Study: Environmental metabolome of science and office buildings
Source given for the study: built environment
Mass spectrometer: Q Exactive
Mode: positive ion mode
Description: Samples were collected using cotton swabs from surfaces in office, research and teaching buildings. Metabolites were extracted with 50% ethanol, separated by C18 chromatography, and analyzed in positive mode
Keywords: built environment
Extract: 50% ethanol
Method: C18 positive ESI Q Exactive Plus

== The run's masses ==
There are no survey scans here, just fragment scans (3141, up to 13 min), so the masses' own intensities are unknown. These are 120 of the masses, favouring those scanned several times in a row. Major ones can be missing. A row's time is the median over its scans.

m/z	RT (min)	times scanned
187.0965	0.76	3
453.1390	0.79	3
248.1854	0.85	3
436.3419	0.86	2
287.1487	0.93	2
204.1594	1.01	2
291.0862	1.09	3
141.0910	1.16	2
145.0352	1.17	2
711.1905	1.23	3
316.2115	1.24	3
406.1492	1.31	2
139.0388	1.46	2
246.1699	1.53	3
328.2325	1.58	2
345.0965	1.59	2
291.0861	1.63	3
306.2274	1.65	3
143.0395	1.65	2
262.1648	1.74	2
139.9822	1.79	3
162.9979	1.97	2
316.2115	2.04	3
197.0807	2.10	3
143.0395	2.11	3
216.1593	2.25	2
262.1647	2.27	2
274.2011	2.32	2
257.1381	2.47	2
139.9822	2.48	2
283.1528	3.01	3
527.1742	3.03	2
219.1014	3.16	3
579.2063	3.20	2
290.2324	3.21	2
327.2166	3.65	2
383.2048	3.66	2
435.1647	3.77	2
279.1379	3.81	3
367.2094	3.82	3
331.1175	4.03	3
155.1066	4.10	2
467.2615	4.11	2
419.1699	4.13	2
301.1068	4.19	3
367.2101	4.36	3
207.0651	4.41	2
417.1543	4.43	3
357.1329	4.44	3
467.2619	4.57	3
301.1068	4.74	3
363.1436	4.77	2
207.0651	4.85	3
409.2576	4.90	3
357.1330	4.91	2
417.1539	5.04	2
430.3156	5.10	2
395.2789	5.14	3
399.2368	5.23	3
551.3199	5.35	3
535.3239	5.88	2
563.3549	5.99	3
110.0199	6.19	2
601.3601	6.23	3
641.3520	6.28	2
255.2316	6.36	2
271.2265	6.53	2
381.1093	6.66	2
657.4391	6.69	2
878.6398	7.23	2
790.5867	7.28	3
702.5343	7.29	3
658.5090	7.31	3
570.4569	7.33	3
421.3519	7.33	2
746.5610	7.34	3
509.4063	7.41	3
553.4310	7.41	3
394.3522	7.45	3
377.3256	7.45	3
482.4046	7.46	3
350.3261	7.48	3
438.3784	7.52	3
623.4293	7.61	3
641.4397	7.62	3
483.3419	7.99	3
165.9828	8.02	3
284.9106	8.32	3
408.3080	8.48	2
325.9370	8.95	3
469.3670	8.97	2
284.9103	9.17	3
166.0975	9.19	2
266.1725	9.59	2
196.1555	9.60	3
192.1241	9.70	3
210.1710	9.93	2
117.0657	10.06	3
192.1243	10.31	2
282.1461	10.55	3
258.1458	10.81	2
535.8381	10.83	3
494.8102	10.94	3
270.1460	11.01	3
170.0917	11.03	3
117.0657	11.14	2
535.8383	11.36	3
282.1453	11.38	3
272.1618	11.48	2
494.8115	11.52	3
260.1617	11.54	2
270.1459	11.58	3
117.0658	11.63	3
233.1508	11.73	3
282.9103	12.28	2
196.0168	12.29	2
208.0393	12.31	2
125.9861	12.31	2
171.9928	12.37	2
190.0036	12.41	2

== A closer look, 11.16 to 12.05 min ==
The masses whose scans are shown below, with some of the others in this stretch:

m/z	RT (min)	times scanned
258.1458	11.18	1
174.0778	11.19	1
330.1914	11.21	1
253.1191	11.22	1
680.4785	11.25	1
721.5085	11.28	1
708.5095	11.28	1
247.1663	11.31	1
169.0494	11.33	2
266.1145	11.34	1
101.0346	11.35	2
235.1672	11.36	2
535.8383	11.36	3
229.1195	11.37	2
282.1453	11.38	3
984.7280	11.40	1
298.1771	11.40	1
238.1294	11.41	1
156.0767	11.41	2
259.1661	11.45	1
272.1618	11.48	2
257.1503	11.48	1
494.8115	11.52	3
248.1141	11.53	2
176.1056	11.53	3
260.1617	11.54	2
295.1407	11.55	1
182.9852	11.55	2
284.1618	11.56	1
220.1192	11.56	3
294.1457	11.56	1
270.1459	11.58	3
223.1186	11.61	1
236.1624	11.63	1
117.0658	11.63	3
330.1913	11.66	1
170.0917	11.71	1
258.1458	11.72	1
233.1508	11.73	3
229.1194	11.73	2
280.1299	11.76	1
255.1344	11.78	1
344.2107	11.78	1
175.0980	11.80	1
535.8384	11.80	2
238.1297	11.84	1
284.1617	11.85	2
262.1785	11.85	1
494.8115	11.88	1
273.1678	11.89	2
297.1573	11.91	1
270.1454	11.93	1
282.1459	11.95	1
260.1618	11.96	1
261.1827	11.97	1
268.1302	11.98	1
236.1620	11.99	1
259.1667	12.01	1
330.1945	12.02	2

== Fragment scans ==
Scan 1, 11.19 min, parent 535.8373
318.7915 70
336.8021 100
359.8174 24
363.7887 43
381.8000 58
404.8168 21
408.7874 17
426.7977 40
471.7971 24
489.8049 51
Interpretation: Reads as inorganic or metal-containing ion.

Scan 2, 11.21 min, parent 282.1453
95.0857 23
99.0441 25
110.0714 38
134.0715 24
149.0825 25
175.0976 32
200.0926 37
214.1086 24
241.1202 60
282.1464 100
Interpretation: Fragments with one fitting formula: 149.0825 C7H9N4+, 134.0715 C7H8N3+, 110.0714 C5H8N3+, 99.0441 C5H7O2+, 95.0857 C7H11+. Often a marker: 110.0714 (histidine immonium); isomers are possible.

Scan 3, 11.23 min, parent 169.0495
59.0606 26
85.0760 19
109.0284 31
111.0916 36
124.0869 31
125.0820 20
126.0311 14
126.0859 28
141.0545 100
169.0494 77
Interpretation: C8H9O4+; most likely C8H8O4 as [M+H]+. No structure assigned.

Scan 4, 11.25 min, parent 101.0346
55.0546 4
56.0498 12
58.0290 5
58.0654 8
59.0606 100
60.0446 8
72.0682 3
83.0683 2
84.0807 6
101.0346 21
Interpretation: C3H5N2O2+; most likely C3H4N2O2 as [M+H]+. No structure assigned. Some main peaks are unassigned, so the spectrum may be mixed.

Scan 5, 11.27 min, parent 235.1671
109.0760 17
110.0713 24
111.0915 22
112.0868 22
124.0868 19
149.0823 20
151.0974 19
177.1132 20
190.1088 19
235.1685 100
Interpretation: Losses from the precursor: C2H7N to 190.1088. Tentative formulas, best first: C11H19N6+ 0.51. Assuming C11H19N6+: fragment formulas: 190.1088 C9H12N5+, 151.0974 C7H11N4+, 149.0823 C7H9N4+, 124.0868 C6H10N3+, 112.0868 C5H10N3+, 111.0915 C6H11N2+, 110.0713 C5H8N3+, 109.0760 C6H9N2+.

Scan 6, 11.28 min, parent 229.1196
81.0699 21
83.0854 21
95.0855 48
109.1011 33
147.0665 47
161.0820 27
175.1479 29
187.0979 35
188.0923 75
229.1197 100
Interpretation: Tentative composition C11H13N6+. The call may need more than this one scan.
Peaks: 81.0699 = C6H9+; 95.0855 = C7H11+; 147.0665 = C7H7N4+ (C4H6N2 lost); 161.0820 = C8H9N4+ (C3H4N2 lost); 187.0979 = C10H11N4+ (CH2N2 lost); 188.0923 = C9H10N5+ (C2H3N lost); 229.1197 = precursor

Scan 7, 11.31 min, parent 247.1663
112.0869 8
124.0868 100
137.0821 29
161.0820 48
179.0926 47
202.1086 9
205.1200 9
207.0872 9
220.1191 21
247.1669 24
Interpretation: Tentative composition C12H19N6+. This ion alone may not settle the call.
Peaks: 112.0869 = C5H10N3+; 124.0868 = C6H10N3+; 137.0821 = C6H9N4+; 161.0820 = C8H9N4+ (C4H10N2 lost); 202.1086 = C10H12N5+ (C2H7N lost); 205.1200 = C9H13N6+ (C3H6 lost); 247.1669 = precursor

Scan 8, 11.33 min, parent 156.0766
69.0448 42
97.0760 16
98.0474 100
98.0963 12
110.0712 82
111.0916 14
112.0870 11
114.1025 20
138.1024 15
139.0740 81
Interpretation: Likely histidine, NC(Cc1c[nH]cn1)C(=O)O (C6H9N3O2, [M+H]+).
Peaks: 69.0448 = C3H5N2+ (C3H5NO2 lost); 97.0760 = C5H9N2+ (CHNO2 lost); 110.0712 = C5H8N3+ histidine immonium; 112.0870 = C5H10N3+ (CO2 lost); 139.0740 = C6H9N3O+•
Possible structures for C6H9N3O2 [M+H]+ (probability): histidine, NC(Cc1c[nH]cn1)C(=O)O (76%); other (24%)

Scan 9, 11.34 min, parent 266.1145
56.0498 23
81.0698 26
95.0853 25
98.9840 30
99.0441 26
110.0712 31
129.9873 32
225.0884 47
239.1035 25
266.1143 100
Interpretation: Losses from the precursor: HCN to 239.1035. Fragments with one fitting formula: 110.0712 C5H8N3+, 99.0441 C5H7O2+, 95.0853 C7H11+, 81.0698 C6H9+, 56.0498 C3H6N+. Often a marker: 110.0712 (histidine immonium); isomers are possible.

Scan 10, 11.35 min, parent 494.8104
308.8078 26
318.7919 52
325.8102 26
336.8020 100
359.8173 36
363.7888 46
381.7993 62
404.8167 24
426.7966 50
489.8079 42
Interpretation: Reads as inorganic or metal-containing ion.

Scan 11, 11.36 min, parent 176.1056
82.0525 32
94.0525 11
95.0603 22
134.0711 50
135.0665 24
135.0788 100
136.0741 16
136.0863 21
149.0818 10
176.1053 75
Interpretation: Fragments with one fitting formula: 149.0818 C7H9N4+, 135.0665 C6H7N4+, 134.0711 C7H8N3+.

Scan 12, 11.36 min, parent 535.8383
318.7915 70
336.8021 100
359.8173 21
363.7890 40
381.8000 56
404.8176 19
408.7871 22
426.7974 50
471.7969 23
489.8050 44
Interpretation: Reads as inorganic or metal-containing ion.

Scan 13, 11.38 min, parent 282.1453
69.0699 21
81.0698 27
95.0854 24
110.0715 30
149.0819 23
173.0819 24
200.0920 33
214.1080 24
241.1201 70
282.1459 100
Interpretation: Tentative composition C13H20N3O4+. The call may need more than this one scan.
Peaks: 69.0699 = C5H9+; 81.0698 = C6H9+; 95.0854 = C7H11+; 110.0715 = C5H8N3+; 200.0920 = C9H14NO4+ (C4H6N2 lost); 214.1080 = C10H16NO4+ (C3H4N2 lost); 282.1459 = precursor

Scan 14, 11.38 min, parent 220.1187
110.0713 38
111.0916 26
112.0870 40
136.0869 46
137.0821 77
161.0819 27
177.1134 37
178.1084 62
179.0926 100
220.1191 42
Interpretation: Tentative composition C10H14N5O+.
Peaks: 110.0713 = C5H8N3+; 111.0916 = C6H11N2+; 112.0870 = C5H10N3+; 136.0869 = C7H10N3+ (C3H4N2O lost); 137.0821 = C6H9N4+ (C4H5NO lost); 161.0819 = C8H9N4+ (C2H5NO lost); 178.1084 = C8H12N5+ (C2H2O lost); 179.0926 = C8H11N4O+ (C2H3N lost); 220.1191 = precursor

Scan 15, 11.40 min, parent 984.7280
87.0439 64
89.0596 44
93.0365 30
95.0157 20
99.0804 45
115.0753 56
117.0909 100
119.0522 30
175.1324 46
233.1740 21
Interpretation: Fragments with one fitting formula: 117.0909 C6H13O2+, 115.0753 C6H11O2+, 99.0804 C6H11O+, 89.0596 C4H9O2+, 87.0439 C4H7O2+. Often a marker: 89.0596 (polyethylene glycol unit); isomers are possible.

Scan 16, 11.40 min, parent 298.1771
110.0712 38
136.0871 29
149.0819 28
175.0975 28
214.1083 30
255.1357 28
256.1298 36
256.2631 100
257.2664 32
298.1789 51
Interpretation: Losses from the precursor: C3H6 to 256.1298. Fragments with one fitting formula: 149.0819 C7H9N4+, 136.0871 C7H10N3+, 110.0712 C5H8N3+. Often a marker: 110.0712 (histidine immonium); isomers are possible.

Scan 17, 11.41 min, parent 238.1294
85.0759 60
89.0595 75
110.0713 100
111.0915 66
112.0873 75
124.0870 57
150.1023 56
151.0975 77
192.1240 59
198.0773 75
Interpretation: Tentative composition C10H16N5O2+. This ion alone may not settle the call.
Peaks: 85.0759 = C4H9N2+; 110.0713 = C5H8N3+; 111.0915 = C6H11N2+; 112.0873 = C5H10N3+; 124.0870 = C6H10N3+; 150.1023 = C8H12N3+ (C2H4N2O2 lost); 151.0975 = C7H11N4+ (C3H5NO2 lost); 192.1240 = C9H14N5+ (CH2O2 lost)

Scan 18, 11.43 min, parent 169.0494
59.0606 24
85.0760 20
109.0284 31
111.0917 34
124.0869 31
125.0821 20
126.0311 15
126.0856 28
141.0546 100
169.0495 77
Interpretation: C8H9O4+; most likely C8H8O4 as [M+H]+. No structure assigned.

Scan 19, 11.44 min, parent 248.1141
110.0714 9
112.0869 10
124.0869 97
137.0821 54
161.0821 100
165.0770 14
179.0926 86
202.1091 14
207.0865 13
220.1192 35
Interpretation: Tentative composition C11H14N5O2+.
Peaks: 110.0714 = C5H8N3+; 112.0869 = C5H10N3+; 124.0869 = C6H10N3+; 137.0821 = C6H9N4+; 161.0821 = C8H9N4+ (C3H5NO2 lost); 165.0770 = C7H9N4O+ (C4H5NO lost); 179.0926 = C8H11N4O+ (C3H3NO lost); 202.1091 = C10H12N5+ (CH2O2 lost); 207.0865 = C9H11N4O2+ (C2H3N lost); 220.1192 = C10H14N5O+ (CO lost)

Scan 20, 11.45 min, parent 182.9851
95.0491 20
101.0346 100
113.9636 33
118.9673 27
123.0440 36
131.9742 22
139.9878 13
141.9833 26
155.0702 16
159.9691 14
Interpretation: No confident match or formula.

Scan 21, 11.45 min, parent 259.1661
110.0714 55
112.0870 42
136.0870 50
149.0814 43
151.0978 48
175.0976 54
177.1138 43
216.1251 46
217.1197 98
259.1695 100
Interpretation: Losses from the precursor: C3H6 to 217.1197. Fragments with one fitting formula: 151.0978 C7H11N4+, 136.0870 C7H10N3+, 112.0870 C5H10N3+, 110.0714 C5H8N3+. Often a marker: 110.0714 (histidine immonium); isomers are possible. Tentative formulas, best first: C13H19N6+ 0.20.

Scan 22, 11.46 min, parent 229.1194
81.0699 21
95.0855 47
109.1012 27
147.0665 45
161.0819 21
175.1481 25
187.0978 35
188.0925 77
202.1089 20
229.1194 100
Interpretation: Tentative composition C11H13N6+. The call may need more than this one scan.
Peaks: 81.0699 = C6H9+; 95.0855 = C7H11+; 147.0665 = C7H7N4+ (C4H6N2 lost); 161.0819 = C8H9N4+ (C3H4N2 lost); 187.0978 = C10H11N4+ (CH2N2 lost); 188.0925 = C9H10N5+ (C2H3N lost); 202.1089 = C10H12N5+ (HCN lost); 229.1194 = precursor

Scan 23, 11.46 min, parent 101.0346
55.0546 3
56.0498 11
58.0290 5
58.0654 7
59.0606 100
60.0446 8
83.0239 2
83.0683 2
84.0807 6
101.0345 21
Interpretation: C3H5N2O2+; most likely C3H4N2O2 as [M+H]+. No structure assigned. Some main peaks are unassigned, so the spectrum may be mixed.

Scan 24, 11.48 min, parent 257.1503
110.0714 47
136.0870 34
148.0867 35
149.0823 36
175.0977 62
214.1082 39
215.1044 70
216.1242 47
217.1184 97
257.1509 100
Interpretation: Tentative composition C13H17N6+. This ion alone may not settle the call.
Peaks: 110.0714 = C5H8N3+; 136.0870 = C7H10N3+; 148.0867 = C8H10N3+; 149.0823 = C7H9N4+; 175.0977 = C9H11N4+ (C4H6N2 lost); 214.1082 = C11H12N5+ (C2H5N lost); 215.1044 = C10H11N6+ (C3H6 lost); 216.1242 = C11H14N5+ (C2H3N lost); 257.1509 = precursor

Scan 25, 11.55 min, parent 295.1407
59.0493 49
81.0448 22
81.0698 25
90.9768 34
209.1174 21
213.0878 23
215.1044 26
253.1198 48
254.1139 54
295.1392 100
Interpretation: Fragments with one fitting formula: 81.0698 C6H9+, 81.0448 C4H5N2+, 59.0493 C3H7O+.

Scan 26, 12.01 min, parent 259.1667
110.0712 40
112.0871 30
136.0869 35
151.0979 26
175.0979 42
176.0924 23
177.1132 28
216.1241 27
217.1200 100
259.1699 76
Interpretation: Losses from the precursor: C3H6 to 217.1200. Fragments with one fitting formula: 151.0979 C7H11N4+, 136.0869 C7H10N3+, 112.0871 C5H10N3+, 110.0712 C5H8N3+. Often a marker: 110.0712 (histidine immonium); isomers are possible. Tentative formulas, best first: C13H19N6+ 0.19.

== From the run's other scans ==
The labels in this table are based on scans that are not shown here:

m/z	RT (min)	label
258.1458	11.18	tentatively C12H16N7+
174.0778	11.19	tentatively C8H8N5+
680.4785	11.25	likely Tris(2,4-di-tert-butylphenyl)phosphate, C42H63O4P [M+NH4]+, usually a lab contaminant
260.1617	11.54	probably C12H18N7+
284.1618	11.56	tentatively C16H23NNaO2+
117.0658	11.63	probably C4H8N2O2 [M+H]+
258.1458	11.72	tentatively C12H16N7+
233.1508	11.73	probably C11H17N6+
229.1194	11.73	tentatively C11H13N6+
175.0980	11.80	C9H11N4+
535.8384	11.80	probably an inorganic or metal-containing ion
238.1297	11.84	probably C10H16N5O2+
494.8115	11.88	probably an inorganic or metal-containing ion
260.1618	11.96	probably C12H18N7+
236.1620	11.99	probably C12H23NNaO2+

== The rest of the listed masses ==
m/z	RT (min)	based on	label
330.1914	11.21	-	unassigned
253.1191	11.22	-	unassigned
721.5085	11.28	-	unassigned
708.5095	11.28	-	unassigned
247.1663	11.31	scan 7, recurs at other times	tentatively C12H19N6+ (perhaps background, or a peak's tail)
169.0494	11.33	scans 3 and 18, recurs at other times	probably C8H8O4 [M+H]+ (perhaps background, or a peak's tail)
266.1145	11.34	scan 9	unassigned
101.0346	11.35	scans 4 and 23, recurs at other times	probably C3H4N2O2 [M+H]+ (the spectrum may be mixed) (perhaps background, or a peak's tail)
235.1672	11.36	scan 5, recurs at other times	unassigned (perhaps background, or a peak's tail)
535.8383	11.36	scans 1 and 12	probably an inorganic or metal-containing ion
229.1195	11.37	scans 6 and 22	tentatively C11H13N6+
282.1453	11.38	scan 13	tentatively C13H20N3O4+
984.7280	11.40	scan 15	unassigned
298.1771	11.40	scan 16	unassigned
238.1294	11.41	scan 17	tentatively C10H16N5O2+
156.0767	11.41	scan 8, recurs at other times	likely histidine, C6H9N3O2 [M+H]+ (perhaps background, or a peak's tail)
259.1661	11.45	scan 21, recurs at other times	unassigned (perhaps background, or a peak's tail)
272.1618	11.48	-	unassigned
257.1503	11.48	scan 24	tentatively C13H17N6+
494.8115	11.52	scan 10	probably an inorganic or metal-containing ion
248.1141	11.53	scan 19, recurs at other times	tentatively C11H14N5O2+ (perhaps background, or a peak's tail)
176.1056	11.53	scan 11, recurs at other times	unassigned (perhaps background, or a peak's tail)
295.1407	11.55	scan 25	unassigned
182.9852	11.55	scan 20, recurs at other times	unassigned (perhaps background, or a peak's tail)
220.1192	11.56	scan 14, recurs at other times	tentatively C10H14N5O+ (perhaps background, or a peak's tail)
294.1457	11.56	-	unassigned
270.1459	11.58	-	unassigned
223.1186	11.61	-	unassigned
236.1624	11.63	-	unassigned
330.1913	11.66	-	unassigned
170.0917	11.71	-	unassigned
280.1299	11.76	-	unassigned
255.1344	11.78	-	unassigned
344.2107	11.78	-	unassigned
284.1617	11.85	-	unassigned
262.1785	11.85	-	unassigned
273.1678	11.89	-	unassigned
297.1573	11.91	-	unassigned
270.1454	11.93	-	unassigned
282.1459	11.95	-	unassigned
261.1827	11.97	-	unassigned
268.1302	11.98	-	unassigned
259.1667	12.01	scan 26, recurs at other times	unassigned (perhaps background, or a peak's tail)
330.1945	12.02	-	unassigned